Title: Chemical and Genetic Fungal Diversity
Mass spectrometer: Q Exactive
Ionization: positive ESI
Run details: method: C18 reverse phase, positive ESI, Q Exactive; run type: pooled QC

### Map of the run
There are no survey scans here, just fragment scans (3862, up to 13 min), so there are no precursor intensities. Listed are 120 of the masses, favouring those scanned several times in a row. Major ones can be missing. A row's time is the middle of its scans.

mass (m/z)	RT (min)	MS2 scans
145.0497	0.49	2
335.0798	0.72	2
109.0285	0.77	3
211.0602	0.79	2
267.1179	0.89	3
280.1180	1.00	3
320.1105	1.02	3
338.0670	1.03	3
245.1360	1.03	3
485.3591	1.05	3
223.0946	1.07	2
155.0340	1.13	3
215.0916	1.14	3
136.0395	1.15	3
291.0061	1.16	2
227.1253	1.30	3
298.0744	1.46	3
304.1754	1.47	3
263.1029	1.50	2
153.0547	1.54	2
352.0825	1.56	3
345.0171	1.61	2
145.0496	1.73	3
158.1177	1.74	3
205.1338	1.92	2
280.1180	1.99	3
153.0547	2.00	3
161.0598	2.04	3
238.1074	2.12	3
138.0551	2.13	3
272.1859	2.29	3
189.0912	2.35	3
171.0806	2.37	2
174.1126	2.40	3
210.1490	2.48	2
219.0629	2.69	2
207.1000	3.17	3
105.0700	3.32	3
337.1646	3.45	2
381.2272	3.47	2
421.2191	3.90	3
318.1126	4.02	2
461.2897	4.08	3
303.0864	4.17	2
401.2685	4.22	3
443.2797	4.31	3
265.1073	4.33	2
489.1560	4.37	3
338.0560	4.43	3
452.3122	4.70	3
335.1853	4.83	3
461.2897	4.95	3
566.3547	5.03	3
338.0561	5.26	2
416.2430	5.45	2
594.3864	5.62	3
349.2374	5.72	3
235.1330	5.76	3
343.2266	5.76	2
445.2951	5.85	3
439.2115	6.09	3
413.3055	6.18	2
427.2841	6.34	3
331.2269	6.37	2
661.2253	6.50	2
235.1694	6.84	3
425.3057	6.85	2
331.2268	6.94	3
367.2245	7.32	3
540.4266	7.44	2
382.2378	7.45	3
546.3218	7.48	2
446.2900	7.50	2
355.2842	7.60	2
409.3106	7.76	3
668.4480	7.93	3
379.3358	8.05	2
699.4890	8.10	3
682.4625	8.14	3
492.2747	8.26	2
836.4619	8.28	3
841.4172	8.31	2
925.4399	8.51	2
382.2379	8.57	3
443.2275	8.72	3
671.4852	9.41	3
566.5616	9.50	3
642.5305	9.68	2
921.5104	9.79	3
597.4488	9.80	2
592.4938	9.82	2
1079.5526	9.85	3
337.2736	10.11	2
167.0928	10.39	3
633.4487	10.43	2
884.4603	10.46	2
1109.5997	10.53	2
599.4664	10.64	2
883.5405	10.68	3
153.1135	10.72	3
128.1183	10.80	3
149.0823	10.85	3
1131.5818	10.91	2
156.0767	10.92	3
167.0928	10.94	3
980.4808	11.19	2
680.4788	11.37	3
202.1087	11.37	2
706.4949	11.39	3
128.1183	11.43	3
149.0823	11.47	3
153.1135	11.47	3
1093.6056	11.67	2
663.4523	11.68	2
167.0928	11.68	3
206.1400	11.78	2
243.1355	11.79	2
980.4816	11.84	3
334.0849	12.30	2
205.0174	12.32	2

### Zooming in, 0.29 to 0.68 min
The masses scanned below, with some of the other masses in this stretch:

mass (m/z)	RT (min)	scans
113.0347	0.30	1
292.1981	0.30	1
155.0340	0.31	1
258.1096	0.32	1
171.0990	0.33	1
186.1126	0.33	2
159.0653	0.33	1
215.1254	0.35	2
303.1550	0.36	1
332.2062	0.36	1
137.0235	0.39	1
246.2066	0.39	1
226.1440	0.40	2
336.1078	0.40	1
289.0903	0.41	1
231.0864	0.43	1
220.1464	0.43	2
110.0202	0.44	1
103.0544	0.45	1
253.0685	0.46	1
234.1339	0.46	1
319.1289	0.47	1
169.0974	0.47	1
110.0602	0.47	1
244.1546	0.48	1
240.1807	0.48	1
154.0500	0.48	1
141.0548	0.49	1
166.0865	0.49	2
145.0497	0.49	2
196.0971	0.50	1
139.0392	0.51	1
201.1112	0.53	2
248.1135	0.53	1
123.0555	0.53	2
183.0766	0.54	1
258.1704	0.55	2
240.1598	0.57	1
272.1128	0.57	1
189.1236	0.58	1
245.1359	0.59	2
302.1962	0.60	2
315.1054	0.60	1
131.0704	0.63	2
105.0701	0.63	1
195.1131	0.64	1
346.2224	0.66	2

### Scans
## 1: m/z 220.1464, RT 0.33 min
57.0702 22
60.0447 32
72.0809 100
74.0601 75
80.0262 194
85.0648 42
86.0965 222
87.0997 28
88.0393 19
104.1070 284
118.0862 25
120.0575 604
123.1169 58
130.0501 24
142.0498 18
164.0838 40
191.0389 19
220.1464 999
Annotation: Ion C11H23ClNO+, likely [M+H]+ of C11H22ClNO; structure open. Estimated probability 0.77.
Annotated peaks:
  220.1464 = C11H23ClNO+ (precursor)
  164.0838 = C7H15ClNO+ (C4H8 lost)
  123.1169 = C9H15+
  120.0575 = C5H11ClN+
  104.1070 = C5H14NO+
  86.0965 = C5H12N+
  85.0648 = C5H9O+
  80.0262 = C2H7ClN+
  74.0601 = C3H8NO+
  72.0809 = C4H10N+
  60.0447 = C2H6NO+
Structure candidates for C11H22ClNO [M+H]+, most likely first:
  CC1(C)CC(O)CC(C)(C)N1CCCl (in silico), p=13%
  none of these, p=87%

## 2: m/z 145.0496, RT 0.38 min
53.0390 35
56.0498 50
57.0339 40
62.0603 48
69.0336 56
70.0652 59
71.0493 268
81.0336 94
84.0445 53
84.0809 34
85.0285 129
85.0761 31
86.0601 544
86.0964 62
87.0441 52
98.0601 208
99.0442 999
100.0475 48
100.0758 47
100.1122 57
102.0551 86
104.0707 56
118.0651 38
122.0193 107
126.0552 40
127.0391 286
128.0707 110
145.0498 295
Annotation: The ion is C6H9O4+. This scan alone may not settle the call. Estimated probability 0.97.
Annotated peaks:
  145.0498 = C6H9O4+ (precursor)
  127.0391 = C6H7O3+ (H2O lost)
  99.0442 = C5H7O2+ (CH2O2 lost)
  87.0441 = C4H7O2+ (C2H2O2 lost)
  85.0285 = C4H5O2+ (C2H4O2 lost)
  81.0336 = C5H5O+ (CH2O2 + H2O lost)
  71.0493 = C4H7O+ (C2H2O3 lost)
  69.0336 = C4H5O+ (C2H4O3 lost)
  57.0339 = C3H5O+ (C3H4O3 lost)

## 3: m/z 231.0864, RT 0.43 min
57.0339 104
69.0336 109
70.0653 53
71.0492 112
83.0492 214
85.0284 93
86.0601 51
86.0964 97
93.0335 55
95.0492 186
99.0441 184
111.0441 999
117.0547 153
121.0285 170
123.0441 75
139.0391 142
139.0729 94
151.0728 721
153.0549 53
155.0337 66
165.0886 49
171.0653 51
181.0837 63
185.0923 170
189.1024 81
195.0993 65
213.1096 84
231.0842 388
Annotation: Best ion formula, uncertain: C10H15O6+. Estimated probability 0.77.
Annotated peaks:
  231.0842 = C10H15O6+ (precursor)
  171.0653 = C8H11O4+ (C2H4O2 lost)
  155.0337 = C7H7O4+ (C3H8O2 lost)
  153.0549 = C8H9O3+ (C2H6O3 lost)
  139.0391 = C7H7O3+ (C3H8O3 lost)
  123.0441 = C7H7O2+
  121.0285 = C7H5O2+
  117.0547 = C5H9O3+
  111.0441 = C6H7O2+
  99.0441 = C5H7O2+
  95.0492 = C6H7O+
  93.0335 = C6H5O+
  85.0284 = C4H5O2+
  83.0492 = C5H7O+
  71.0492 = C4H7O+
  69.0336 = C4H5O+
  57.0339 = C3H5O+

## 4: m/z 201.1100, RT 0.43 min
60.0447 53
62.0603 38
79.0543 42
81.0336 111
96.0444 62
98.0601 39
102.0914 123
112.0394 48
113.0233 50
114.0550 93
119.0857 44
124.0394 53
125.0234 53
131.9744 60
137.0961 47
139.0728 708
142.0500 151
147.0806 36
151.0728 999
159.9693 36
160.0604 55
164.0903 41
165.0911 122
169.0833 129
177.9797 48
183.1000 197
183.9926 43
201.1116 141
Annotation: Ion C6H13N6O2+, likely [M+H]+ of C6H12N6O2; structure open. This scan alone may not settle the call. Estimated probability 0.73.
Annotated peaks:
  201.1116 = C6H13N6O2+ (precursor)
  60.0447 = C2H6NO+
Structure candidates for C6H12N6O2 [M+H]+, most likely first:
  COCNc1nc(N)nc(NCO)n1, p=17%
  none of these, p=83%

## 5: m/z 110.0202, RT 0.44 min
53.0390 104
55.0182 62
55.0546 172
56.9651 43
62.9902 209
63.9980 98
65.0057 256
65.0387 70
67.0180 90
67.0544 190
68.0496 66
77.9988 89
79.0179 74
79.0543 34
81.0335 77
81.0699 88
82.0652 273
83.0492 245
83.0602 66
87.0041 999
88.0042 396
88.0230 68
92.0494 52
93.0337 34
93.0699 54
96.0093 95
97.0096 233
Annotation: By mass alone: 65.0387 C5H5+, 55.0182 C3H3O+.

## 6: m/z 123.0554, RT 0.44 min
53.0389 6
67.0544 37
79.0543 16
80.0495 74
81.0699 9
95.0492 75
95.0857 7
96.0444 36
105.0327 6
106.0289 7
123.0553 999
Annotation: The ion is C6H7N2O+. Estimated probability 1.00. Likely class: Pyridines and derivatives.
Annotated peaks:
  123.0553 = C6H7N2O+ (precursor)
  106.0289 = C6H4NO+ (NH3 lost)
  96.0444 = C5H6NO+ (HCN lost)
  80.0495 = C5H6N+ (HNCO lost)
  67.0544 = C5H7+ (CN2O lost)
  53.0389 = C4H5+ (C2H2N2O lost)

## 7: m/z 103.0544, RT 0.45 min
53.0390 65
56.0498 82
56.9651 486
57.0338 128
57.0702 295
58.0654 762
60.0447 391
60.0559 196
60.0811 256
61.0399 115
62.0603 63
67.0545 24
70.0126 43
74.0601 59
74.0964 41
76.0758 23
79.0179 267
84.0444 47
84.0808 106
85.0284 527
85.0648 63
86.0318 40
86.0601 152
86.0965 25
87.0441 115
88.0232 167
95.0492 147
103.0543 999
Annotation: No confident match or formula.

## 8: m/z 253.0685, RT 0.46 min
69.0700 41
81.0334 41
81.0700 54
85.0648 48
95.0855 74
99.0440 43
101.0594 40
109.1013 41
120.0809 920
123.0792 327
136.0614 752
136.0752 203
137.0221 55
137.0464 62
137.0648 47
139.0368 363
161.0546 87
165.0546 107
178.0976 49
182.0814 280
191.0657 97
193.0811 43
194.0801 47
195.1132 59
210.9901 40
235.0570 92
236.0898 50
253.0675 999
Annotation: Mass differences fit H2O to 235.0570. By mass alone: 95.0855 C7H11+, 85.0648 C5H9O+, 81.0700 C6H9+.

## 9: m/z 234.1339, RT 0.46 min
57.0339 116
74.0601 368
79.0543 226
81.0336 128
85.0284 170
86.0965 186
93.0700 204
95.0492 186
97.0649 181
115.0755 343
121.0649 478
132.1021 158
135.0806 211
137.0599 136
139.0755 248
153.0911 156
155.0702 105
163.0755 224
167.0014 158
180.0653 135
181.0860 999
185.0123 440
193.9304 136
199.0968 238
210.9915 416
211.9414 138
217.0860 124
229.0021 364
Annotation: The ion is C10H20NO5+. Estimated probability 0.99.
Annotated peaks:
  199.0968 = C10H15O4+ (H2O + NH3 lost)
  181.0860 = C10H13O3+ (2 H2O + NH3 lost)
  163.0755 = C10H11O2+
  155.0702 = C8H11O3+
  153.0911 = C9H13O2+
  139.0755 = C8H11O2+
  137.0599 = C8H9O2+
  135.0806 = C9H11O+
  121.0649 = C8H9O+
  115.0755 = C6H11O2+
  97.0649 = C6H9O+
  95.0492 = C6H7O+
  93.0700 = C7H9+
  85.0284 = C4H5O2+
  81.0336 = C5H5O+
  79.0543 = C6H7+
  57.0339 = C3H5O+

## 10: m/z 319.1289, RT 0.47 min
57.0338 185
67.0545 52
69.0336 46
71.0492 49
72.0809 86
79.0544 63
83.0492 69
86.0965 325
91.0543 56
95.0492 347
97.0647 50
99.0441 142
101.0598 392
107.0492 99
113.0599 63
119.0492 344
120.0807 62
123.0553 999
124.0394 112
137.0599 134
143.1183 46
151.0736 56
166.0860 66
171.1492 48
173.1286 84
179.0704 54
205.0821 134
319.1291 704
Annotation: Best ion formula, uncertain: C16H19N2O5+. Another ion of the same compound would help confirm this. Estimated probability 0.51.
Annotated peaks:
  319.1291 = C16H19N2O5+ (precursor)
  205.0821 = C7H13N2O5+
  179.0704 = C10H11O3+
  166.0860 = C9H12NO2+
  137.0599 = C8H9O2+
  124.0394 = C6H6NO2+
  123.0553 = C6H7N2O+
  120.0807 = C8H10N+
  119.0492 = C8H7O+
  113.0599 = C6H9O2+
  107.0492 = C7H7O+
  101.0598 = C5H9O2+
  99.0441 = C5H7O2+
  97.0647 = C6H9O+
  95.0492 = C6H7O+
  91.0543 = C7H7+
  86.0965 = C5H12N+
  83.0492 = C5H7O+
  79.0544 = C6H7+
  72.0809 = C4H10N+
  71.0492 = C4H7O+
  69.0336 = C4H5O+
  67.0545 = C5H7+
  57.0338 = C3H5O+

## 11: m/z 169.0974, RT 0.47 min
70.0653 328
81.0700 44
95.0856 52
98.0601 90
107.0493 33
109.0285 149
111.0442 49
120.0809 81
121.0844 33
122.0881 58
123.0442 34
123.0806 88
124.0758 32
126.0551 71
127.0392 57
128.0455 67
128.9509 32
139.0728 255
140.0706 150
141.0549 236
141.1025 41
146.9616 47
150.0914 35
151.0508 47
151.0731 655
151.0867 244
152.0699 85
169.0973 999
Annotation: Best ion formula, uncertain: C8H13N2O2+.

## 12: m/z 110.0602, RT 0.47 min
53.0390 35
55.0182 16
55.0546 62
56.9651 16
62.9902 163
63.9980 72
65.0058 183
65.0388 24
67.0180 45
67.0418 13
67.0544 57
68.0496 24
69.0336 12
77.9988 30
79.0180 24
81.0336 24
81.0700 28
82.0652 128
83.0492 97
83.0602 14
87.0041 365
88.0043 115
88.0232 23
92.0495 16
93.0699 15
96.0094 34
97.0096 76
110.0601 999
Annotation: The ion is C6H8NO+.

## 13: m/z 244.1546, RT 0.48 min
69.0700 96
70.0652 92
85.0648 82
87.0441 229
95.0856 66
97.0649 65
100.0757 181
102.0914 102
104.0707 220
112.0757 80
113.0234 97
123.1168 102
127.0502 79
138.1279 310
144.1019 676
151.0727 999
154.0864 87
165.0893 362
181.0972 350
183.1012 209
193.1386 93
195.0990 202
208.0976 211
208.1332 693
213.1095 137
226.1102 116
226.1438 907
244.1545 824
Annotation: Best ion formula, uncertain: C12H22NO4+. Estimated probability 0.78.
Annotated peaks:
  244.1545 = C12H22NO4+ (precursor)
  226.1438 = C12H20NO3+ (H2O lost)
  208.1332 = C12H18NO2+ (2 H2O lost)
  183.1012 = C10H15O3+ (C2H7NO lost)
  154.0864 = C8H12NO2+ (C4H10O2 lost)
  144.1019 = C7H14NO2+
  138.1279 = C9H16N+
  123.1168 = C9H15+
  113.0234 = C5H5O3+
  112.0757 = C6H10NO+
  104.0707 = C4H10NO2+
  102.0914 = C5H12NO+
  100.0757 = C5H10NO+
  97.0649 = C6H9O+
  95.0856 = C7H11+
  87.0441 = C4H7O2+
  85.0648 = C5H9O+
  70.0652 = C4H8N+
  69.0700 = C5H9+

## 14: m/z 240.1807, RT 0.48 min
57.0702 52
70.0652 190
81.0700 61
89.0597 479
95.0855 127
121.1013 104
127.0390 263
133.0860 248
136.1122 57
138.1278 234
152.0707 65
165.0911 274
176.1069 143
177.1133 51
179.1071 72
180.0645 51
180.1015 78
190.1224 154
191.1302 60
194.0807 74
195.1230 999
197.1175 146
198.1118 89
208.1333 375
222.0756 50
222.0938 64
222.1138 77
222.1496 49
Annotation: Best ion formula, uncertain: C10H26NO5+. This scan alone may not settle the call. Estimated probability 0.76.
Annotated peaks:
  195.1230 = C8H19O5+ (C2H7N lost)
  121.1013 = C9H13+
  95.0855 = C7H11+
  89.0597 = C4H9O2+
  81.0700 = C6H9+
  57.0702 = C4H9+

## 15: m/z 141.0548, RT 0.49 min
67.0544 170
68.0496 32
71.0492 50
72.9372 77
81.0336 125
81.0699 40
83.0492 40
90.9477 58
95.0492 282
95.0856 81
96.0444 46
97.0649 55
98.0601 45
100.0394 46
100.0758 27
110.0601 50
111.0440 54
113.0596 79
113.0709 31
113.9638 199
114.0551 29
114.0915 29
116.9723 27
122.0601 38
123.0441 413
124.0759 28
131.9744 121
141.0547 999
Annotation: Ion C7H9O3+, likely [M+H]+ of C7H8O3; structure open. Estimated probability 0.71.
Annotated peaks:
  141.0547 = C7H9O3+ (precursor)
  123.0441 = C7H7O2+ (H2O lost)
  113.0596 = C6H9O2+ (CO lost)
  111.0440 = C6H7O2+ (CH2O lost)
  97.0649 = C6H9O+ (CO2 lost)
  95.0492 = C6H7O+ (CH2O2 lost)
  83.0492 = C5H7O+ (C2H2O2 lost)
  81.0336 = C5H5O+ (C2H4O2 lost)
  71.0492 = C4H7O+ (C3H2O2 lost)
  67.0544 = C5H7+ (C2H2O3 lost)

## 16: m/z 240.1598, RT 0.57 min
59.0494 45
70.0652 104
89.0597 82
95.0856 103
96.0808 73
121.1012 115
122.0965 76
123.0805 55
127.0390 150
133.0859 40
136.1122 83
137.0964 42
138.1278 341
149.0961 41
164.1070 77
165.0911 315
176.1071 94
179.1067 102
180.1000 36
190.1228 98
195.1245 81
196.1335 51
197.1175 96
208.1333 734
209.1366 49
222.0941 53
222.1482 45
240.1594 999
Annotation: The ion is C13H22NO3+. Estimated probability 0.99.
Annotated peaks:
  240.1594 = C13H22NO3+ (precursor)
  222.1482 = C13H20NO2+ (H2O lost)
  208.1333 = C12H18NO2+ (CH4O lost)
  197.1175 = C11H17O3+ (C2H5N lost)
  196.1335 = C11H18NO2+ (C2H4O lost)
  190.1228 = C12H16NO+
  179.1067 = C11H15O2+ (C2H7NO lost)
  176.1071 = C11H14NO+
  165.0911 = C10H13O2+ (C3H9NO lost)
  164.1070 = C10H14NO+ (C3H8O2 lost)
  149.0961 = C10H13O+ (C3H9NO2 lost)
  138.1278 = C9H16N+
  137.0964 = C9H13O+
  136.1122 = C9H14N+
  127.0390 = C6H7O3+
  123.0805 = C8H11O+
  122.0965 = C8H12N+
  121.1012 = C9H13+
  96.0808 = C6H10N+
  95.0856 = C7H11+
  70.0652 = C4H8N+
  59.0494 = C3H7O+

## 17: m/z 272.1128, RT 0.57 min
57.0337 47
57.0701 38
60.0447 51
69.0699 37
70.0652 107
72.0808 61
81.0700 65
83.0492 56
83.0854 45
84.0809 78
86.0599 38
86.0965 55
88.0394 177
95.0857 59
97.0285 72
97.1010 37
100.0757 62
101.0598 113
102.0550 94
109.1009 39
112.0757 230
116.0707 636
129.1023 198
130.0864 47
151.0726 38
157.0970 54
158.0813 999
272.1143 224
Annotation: Best ion formula, uncertain: C12H18NO6+. Estimated probability 0.81. Likely class: Carboxylic acids and derivatives.
Annotated peaks:
  272.1143 = C12H18NO6+ (precursor)
  158.0813 = C7H12NO3+
  130.0864 = C6H12NO2+
  116.0707 = C5H10NO2+
  112.0757 = C6H10NO+
  102.0550 = C4H8NO2+
  101.0598 = C5H9O2+
  100.0757 = C5H10NO+
  97.0285 = C5H5O2+
  95.0857 = C7H11+
  88.0394 = C3H6NO2+
  86.0965 = C5H12N+
  84.0809 = C5H10N+
  83.0854 = C6H11+
  83.0492 = C5H7O+
  81.0700 = C6H9+
  72.0808 = C4H10N+
  70.0652 = C4H8N+
  60.0447 = C2H6NO+
  57.0337 = C3H5O+

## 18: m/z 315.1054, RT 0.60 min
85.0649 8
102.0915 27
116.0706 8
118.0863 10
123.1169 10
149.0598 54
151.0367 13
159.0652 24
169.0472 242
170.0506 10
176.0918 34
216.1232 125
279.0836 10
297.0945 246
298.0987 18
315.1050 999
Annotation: The ion is C12H20NaO8+. Estimated probability 0.96.
Annotated peaks:
  315.1050 = C12H20NaO8+ (precursor)
  297.0945 = C12H18NaO7+ (H2O lost)
  169.0472 = C6H10NaO4+
  159.0652 = C7H11O4+
  151.0367 = C6H8NaO3+
  149.0598 = C9H9O2+
  123.1169 = C9H15+

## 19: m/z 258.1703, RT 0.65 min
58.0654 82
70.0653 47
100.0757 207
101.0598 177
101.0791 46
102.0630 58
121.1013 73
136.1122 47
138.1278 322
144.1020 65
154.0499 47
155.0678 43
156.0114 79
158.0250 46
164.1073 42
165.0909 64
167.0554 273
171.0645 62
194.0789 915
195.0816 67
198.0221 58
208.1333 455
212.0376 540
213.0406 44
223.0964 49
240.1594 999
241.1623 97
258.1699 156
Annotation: The ion is C13H24NO4+. This scan alone may not settle the call. Estimated probability 0.93.
Annotated peaks:
  258.1699 = C13H24NO4+ (precursor)
  240.1594 = C13H22NO3+ (H2O lost)
  208.1333 = C12H18NO2+
  171.0645 = C8H11O4+ (C5H13N lost)
  165.0909 = C10H13O2+
  164.1073 = C10H14NO+
  144.1020 = C7H14NO2+
  138.1278 = C9H16N+
  136.1122 = C9H14N+
  121.1013 = C9H13+
  101.0598 = C5H9O2+
  100.0757 = C5H10NO+
  70.0653 = C4H8N+
  58.0654 = C3H8N+

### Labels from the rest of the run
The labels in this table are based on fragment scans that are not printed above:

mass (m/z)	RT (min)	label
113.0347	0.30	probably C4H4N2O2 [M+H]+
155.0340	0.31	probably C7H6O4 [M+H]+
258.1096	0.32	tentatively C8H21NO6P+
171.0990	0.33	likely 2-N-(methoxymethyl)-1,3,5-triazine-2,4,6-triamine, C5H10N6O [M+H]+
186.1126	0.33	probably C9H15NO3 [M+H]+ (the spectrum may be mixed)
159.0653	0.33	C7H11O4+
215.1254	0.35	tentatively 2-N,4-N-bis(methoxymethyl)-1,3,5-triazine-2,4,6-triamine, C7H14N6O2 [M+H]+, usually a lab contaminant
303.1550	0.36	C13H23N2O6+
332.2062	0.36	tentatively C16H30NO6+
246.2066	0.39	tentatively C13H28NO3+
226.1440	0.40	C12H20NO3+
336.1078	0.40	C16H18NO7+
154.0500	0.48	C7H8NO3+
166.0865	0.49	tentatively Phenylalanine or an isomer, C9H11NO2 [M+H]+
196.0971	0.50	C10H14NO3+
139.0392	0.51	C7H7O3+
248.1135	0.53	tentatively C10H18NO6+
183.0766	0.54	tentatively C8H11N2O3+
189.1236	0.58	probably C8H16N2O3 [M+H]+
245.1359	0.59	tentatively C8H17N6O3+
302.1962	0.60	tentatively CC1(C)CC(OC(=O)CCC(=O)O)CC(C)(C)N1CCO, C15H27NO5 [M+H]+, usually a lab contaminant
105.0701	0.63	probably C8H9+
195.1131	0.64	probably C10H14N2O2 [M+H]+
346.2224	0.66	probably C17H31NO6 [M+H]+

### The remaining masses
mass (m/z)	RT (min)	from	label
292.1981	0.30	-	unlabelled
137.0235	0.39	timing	probably [M+H-H2O]+ of the molecule that gives 155.0340 (C7H6O4)
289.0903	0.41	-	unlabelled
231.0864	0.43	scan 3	tentatively C10H15O6+
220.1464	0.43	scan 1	probably C11H22ClNO [M+H]+
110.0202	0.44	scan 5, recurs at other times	unlabelled (perhaps background, or a peak's tail)
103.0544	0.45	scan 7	unlabelled
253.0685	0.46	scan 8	unlabelled
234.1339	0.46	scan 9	C10H20NO5+
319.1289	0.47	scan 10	tentatively C16H19N2O5+
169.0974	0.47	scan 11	tentatively C8H13N2O2+
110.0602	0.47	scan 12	probably C6H8NO+
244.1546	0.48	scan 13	tentatively C12H22NO4+
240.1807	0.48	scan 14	tentatively C10H26NO5+
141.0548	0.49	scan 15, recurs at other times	probably C7H8O3 [M+H]+ (perhaps background, or a peak's tail)
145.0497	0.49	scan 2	probably C6H9O4+
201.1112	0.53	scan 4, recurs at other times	probably C6H12N6O2 [M+H]+ (perhaps background, or a peak's tail)
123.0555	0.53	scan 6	C6H7N2O+
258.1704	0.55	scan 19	probably C13H24NO4+
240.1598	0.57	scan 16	C13H22NO3+
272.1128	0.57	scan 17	tentatively C12H18NO6+
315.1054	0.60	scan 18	C12H20NaO8+
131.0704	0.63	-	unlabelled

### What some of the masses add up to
- At 0.31 min, 2 masses probably come from one molecule, C7H6O4: 155.0340 [M+H]+ and 137.0235 [M+H-H2O]+.